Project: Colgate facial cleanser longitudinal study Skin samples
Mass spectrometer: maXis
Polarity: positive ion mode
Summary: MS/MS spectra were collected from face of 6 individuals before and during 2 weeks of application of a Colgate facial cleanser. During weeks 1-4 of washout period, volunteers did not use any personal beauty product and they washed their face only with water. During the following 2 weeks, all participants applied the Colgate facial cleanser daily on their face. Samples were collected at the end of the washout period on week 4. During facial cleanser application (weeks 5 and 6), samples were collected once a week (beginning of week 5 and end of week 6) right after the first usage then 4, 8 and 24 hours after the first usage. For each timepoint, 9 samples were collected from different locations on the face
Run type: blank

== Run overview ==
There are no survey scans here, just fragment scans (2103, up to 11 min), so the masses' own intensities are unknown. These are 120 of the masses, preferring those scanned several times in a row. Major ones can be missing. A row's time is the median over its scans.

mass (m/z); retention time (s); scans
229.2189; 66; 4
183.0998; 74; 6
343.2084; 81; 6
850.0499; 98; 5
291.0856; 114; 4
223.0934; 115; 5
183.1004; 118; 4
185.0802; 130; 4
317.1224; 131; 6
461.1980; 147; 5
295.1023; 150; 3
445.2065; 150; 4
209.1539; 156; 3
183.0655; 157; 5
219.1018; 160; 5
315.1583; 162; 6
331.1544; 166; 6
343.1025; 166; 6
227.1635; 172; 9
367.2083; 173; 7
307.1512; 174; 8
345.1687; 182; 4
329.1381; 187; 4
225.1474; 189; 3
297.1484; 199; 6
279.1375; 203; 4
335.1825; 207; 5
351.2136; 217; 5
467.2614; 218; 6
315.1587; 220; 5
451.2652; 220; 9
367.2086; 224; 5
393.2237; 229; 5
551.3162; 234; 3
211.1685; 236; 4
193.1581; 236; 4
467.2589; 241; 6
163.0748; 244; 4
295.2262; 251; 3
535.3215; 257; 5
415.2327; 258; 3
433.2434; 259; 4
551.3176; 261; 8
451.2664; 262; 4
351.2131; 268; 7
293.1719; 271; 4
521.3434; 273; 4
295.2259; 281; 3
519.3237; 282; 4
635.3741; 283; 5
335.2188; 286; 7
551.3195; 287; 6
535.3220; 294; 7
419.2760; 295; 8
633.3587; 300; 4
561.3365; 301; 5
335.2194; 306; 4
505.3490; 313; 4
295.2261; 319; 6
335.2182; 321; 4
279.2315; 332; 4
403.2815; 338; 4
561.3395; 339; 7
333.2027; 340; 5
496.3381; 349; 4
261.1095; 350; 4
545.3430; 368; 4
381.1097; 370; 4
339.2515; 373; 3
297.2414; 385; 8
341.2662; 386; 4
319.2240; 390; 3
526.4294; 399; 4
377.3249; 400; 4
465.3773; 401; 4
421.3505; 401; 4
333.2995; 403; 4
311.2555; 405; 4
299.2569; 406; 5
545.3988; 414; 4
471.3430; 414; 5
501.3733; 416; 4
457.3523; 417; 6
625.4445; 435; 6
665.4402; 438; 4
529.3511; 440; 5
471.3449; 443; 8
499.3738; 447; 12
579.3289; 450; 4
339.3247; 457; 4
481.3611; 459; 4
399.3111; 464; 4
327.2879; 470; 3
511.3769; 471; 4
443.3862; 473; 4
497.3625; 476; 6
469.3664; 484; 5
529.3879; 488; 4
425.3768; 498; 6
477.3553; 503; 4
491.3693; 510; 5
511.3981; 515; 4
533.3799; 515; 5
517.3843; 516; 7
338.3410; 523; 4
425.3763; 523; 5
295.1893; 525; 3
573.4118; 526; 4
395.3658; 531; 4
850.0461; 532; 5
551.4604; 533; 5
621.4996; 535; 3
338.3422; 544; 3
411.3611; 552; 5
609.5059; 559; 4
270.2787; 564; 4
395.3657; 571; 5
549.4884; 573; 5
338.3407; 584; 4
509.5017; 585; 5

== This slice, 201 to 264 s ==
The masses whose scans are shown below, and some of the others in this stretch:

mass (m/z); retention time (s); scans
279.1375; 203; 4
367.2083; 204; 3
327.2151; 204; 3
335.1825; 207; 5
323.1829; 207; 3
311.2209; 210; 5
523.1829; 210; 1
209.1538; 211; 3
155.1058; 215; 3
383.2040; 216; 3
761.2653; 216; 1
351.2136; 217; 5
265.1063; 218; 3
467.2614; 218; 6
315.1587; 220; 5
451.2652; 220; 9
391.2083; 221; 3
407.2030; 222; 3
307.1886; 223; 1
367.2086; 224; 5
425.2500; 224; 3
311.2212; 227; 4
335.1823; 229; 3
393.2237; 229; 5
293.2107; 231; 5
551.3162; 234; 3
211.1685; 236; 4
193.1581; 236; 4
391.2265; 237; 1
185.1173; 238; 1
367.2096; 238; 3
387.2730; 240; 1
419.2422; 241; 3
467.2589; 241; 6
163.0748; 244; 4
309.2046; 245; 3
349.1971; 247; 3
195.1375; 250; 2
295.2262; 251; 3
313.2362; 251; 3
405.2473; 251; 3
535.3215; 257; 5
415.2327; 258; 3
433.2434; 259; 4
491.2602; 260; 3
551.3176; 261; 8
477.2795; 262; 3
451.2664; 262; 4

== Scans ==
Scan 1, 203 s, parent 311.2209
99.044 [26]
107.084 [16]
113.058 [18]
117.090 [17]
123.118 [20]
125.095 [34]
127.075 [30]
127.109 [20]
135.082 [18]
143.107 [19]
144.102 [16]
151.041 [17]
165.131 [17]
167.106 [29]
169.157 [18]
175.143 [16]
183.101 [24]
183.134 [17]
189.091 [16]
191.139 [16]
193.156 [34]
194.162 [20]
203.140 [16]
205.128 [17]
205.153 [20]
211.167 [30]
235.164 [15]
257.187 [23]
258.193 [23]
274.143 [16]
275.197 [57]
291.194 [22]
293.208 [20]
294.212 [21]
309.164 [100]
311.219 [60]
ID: Fragments: 211.167 C13H23O2+, 125.095 C8H13O+. Tentative composition C18H31O4+. Some main peaks are unassigned, so the spectrum may be mixed.

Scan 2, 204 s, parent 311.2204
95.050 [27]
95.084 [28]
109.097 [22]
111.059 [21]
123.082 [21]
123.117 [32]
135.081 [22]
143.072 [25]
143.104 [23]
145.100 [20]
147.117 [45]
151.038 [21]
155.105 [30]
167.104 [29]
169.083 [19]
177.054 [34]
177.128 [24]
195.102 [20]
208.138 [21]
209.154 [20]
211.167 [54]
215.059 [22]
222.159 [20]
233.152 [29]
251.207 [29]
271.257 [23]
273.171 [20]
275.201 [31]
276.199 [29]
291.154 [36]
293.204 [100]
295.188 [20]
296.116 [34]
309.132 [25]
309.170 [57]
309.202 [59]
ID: Tentative composition C18H31O4+. Some main peaks are unassigned, so the spectrum may be mixed.

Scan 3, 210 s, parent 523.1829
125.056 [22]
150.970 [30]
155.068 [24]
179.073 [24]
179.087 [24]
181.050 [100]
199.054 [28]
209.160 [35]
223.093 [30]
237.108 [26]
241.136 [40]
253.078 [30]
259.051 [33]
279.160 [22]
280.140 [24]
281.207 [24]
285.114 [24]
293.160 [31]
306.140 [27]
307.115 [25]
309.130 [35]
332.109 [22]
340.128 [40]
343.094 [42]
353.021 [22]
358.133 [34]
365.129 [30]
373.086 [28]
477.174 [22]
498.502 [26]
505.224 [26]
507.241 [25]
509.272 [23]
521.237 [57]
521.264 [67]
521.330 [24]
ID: Tentative composition C25H31O12+. A better scan would help confirm this. Some main peaks are unassigned, so the spectrum may be mixed.

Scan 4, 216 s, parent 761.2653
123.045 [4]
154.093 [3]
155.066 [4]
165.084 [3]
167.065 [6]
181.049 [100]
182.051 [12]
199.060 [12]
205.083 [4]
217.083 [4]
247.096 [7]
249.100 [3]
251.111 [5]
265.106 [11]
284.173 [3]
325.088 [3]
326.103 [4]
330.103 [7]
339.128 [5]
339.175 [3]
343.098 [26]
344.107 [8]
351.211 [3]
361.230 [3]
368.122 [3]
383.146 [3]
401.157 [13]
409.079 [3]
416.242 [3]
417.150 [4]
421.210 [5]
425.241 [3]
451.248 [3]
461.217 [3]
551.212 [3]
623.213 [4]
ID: Fragments: 401.157 C22H25O7+, 343.098 C22H15O4+, 199.060 C9H11O5+, 181.049 C9H9O4+. C37H45O17+; most likely C37H44O17 as [M+H]+. No structure assigned. Likely class: Lignan glycosides.
Chance of each structure for C37H44O17 [M+H]+:
0.21 COc1cc(C(=O)OCC2OC(Oc3c(OC)cc(C4OCC5C(c6cc(OC)c(O)c(OC)c6)OCC45)cc3OC)C(O)C(O)C2O)cc(OC)c1O (in silico)
0.79 something else

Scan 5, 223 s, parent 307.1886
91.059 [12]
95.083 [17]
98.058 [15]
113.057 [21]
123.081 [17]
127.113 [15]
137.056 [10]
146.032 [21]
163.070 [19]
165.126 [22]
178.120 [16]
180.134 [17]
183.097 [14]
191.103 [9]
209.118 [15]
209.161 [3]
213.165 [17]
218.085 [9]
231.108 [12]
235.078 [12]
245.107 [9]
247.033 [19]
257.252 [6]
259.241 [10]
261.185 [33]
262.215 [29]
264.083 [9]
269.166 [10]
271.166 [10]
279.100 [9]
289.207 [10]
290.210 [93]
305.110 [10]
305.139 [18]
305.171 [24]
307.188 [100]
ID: Tentative composition C18H27O4+. A better scan would help confirm this. Some main peaks are unassigned, so the spectrum may be mixed.

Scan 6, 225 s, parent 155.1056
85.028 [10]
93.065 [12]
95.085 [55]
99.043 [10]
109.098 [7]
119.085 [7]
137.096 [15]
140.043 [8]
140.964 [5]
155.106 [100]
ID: Fragment formulas: 137.096 C9H13O+, 95.085 C7H11+. Ion formula C9H15O2+; adduct and structure open.

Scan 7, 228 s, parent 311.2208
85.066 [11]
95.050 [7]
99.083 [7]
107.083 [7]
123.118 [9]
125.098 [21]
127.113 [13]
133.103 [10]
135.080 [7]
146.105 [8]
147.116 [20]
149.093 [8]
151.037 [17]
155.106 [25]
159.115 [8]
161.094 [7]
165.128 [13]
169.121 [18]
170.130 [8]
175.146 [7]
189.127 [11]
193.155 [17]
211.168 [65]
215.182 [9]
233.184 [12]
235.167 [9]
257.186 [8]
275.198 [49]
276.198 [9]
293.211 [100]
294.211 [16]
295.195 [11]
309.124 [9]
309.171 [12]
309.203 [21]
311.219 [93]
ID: Fragment formulas: 293.211 C18H29O3+, 275.198 C18H27O2+, 211.168 C13H23O2+, 155.106 C9H15O2+. Ion formula C18H31O4+; adduct and structure open.

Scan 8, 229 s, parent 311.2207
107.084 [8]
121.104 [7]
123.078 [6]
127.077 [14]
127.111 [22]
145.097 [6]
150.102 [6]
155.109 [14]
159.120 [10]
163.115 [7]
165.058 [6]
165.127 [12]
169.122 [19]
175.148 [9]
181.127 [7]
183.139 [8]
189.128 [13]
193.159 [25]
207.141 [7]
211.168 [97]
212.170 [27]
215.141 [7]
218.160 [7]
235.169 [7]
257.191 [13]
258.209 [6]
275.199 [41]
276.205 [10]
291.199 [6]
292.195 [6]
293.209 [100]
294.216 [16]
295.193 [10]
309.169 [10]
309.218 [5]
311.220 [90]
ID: Ion formula C18H31O4+; adduct and structure open.

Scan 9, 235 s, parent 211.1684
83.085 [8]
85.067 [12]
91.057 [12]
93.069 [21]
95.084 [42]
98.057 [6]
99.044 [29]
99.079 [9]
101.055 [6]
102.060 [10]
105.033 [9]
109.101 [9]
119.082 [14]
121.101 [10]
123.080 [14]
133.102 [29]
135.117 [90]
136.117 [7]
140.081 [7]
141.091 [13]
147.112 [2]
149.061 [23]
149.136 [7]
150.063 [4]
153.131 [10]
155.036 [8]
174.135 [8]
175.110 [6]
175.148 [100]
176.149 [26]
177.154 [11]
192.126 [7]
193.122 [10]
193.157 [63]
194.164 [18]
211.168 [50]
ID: Peaks explained: 175.148 C13H19+, 135.117 C10H15+, 133.102 C10H13+. Ion formula C13H23O2+; adduct and structure open.

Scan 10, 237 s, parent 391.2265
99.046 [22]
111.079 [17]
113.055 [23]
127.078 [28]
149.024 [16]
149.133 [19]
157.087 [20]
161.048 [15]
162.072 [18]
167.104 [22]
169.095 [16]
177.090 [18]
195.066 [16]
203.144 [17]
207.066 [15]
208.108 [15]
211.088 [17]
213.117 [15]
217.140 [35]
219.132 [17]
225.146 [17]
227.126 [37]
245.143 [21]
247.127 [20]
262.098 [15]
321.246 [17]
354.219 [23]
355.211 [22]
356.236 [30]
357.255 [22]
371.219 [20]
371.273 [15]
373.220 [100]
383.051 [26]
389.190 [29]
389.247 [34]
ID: Mass differences fit HF to 371.219. Low-mass fragments fit 149.133 C11H17+.

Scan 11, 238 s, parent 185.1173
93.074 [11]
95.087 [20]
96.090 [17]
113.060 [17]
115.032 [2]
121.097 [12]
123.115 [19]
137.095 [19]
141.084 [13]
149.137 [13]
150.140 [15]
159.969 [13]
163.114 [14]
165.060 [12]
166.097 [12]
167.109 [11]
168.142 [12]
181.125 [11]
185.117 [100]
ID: Fragments: 137.095 C9H13O+, 123.115 C9H15+, 95.087 C7H11+. C10H17O3+; most likely C10H16O3 as [M+H]+. No structure assigned.

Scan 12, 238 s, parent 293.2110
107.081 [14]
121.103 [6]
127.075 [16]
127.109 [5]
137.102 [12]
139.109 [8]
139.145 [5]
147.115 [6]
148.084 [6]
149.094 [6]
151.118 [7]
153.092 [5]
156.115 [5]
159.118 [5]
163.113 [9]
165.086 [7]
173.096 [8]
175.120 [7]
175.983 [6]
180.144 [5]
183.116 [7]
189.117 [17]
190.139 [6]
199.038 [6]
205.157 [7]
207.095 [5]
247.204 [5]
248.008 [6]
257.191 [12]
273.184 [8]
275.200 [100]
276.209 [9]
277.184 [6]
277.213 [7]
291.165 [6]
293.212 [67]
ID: Ion formula C18H29O3+; adduct and structure open.

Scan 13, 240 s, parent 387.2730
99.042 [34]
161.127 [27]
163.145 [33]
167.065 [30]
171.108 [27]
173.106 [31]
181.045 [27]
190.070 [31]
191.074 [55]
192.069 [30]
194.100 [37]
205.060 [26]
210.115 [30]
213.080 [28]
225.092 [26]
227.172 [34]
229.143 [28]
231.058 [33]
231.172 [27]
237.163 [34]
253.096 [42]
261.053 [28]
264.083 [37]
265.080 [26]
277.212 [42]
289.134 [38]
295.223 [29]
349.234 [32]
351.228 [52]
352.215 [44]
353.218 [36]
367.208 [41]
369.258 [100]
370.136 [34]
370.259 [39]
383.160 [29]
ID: Tentative composition C21H39O6+. This ion alone may not settle the call. Some main peaks are unassigned, so the spectrum may be mixed.

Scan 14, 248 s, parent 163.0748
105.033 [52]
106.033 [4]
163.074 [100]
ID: Ion formula C10H11O2+; adduct and structure open.
Chance of each structure for C10H10O2 [M+H]+:
0.15 Benzoylacetone, CC(=O)CC(=O)c1ccccc1
0.15 Allyl benzoate, C=CCOC(=O)c1ccccc1
0.70 something else

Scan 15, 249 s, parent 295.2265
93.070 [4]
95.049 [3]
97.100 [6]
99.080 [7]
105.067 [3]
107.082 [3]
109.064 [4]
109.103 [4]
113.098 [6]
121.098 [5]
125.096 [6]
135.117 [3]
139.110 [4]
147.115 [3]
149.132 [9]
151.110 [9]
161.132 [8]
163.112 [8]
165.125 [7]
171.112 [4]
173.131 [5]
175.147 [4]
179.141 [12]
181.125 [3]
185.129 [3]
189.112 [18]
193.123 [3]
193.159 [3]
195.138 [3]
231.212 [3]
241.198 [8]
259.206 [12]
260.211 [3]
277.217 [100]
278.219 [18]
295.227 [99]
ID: Assigned ions: 277.217 C18H29O2+, 259.206 C18H27O+. Ion formula C18H31O3+; adduct and structure open.

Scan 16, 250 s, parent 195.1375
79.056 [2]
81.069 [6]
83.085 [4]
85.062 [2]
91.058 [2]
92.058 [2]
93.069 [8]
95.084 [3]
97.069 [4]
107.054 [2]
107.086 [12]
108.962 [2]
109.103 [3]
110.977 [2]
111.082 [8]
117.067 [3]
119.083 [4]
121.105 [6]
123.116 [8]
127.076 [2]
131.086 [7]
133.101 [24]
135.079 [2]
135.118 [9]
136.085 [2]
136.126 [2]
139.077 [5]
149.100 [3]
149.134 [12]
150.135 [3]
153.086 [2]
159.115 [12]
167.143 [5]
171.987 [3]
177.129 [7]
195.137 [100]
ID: Peaks explained: 149.134 C11H17+, 133.101 C10H13+. Ion formula C12H19O2+; adduct and structure open.

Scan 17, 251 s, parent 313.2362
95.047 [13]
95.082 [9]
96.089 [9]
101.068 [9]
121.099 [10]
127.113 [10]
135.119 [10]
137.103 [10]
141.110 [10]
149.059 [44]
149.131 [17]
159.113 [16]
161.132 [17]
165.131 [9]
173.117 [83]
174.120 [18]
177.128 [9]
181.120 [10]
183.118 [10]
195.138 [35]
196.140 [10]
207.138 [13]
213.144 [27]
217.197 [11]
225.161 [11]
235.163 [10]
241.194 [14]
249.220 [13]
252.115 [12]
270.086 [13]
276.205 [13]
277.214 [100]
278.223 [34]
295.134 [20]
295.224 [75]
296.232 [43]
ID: Fragments: 295.224 C18H31O3+, 277.214 C18H29O2+, 173.117 C9H17O3+. Ion formula C18H33O4+; adduct and structure open.

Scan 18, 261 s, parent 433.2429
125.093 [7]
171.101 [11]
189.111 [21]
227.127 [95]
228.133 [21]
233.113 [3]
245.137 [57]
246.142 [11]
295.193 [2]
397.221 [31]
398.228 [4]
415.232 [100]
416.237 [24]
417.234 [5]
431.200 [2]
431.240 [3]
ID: Assigned ions: 415.232 C21H35O8+, 245.137 C12H21O5+, 227.127 C12H19O4+. Tentative composition C21H37O9+.

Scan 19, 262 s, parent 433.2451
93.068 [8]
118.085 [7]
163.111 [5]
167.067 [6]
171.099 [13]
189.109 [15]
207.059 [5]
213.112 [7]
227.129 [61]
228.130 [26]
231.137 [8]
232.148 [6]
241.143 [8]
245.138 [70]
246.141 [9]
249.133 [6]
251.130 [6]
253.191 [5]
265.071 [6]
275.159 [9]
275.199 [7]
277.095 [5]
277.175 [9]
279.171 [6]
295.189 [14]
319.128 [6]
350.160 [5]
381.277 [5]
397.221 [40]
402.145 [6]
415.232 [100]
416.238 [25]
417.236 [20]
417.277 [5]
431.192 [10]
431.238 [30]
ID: Tentative composition C21H37O9+.

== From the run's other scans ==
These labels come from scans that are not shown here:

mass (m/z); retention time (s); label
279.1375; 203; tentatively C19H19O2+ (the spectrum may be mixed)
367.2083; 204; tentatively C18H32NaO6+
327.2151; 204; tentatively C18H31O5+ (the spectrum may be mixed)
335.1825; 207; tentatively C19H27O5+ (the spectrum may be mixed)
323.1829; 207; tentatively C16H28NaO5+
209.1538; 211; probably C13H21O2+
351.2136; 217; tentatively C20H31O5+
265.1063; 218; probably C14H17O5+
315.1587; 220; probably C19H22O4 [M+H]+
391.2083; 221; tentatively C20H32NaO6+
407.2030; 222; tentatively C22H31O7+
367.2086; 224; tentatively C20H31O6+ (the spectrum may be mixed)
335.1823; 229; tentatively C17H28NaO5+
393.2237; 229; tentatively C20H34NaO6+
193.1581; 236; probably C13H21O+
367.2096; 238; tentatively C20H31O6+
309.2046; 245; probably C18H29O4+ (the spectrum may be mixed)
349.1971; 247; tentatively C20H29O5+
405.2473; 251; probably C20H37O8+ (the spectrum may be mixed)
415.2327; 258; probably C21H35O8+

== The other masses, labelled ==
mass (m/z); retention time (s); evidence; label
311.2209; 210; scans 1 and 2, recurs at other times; tentatively C18H31O4+ (the spectrum may be mixed) (perhaps background, or a peak's tail)
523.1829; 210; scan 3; tentatively C25H31O12+ (the spectrum may be mixed)
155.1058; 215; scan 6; C9H15O2+
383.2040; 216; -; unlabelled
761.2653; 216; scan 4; probably C37H44O17 [M+H]+
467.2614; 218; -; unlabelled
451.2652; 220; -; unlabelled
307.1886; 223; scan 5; tentatively C18H27O4+ (the spectrum may be mixed)
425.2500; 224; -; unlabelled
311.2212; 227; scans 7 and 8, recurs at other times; C18H31O4+ (perhaps background, or a peak's tail)
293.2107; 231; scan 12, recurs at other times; C18H29O3+ (perhaps background, or a peak's tail)
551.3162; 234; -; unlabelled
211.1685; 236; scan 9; C13H23O2+
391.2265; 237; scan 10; unlabelled
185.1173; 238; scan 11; probably C10H16O3 [M+H]+
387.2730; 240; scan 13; tentatively C21H39O6+ (the spectrum may be mixed)
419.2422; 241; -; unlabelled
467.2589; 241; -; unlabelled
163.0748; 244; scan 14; C10H11O2+
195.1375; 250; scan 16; C12H19O2+
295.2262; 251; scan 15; C18H31O3+
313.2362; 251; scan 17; C18H33O4+
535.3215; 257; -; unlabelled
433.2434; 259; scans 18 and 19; tentatively C21H37O9+
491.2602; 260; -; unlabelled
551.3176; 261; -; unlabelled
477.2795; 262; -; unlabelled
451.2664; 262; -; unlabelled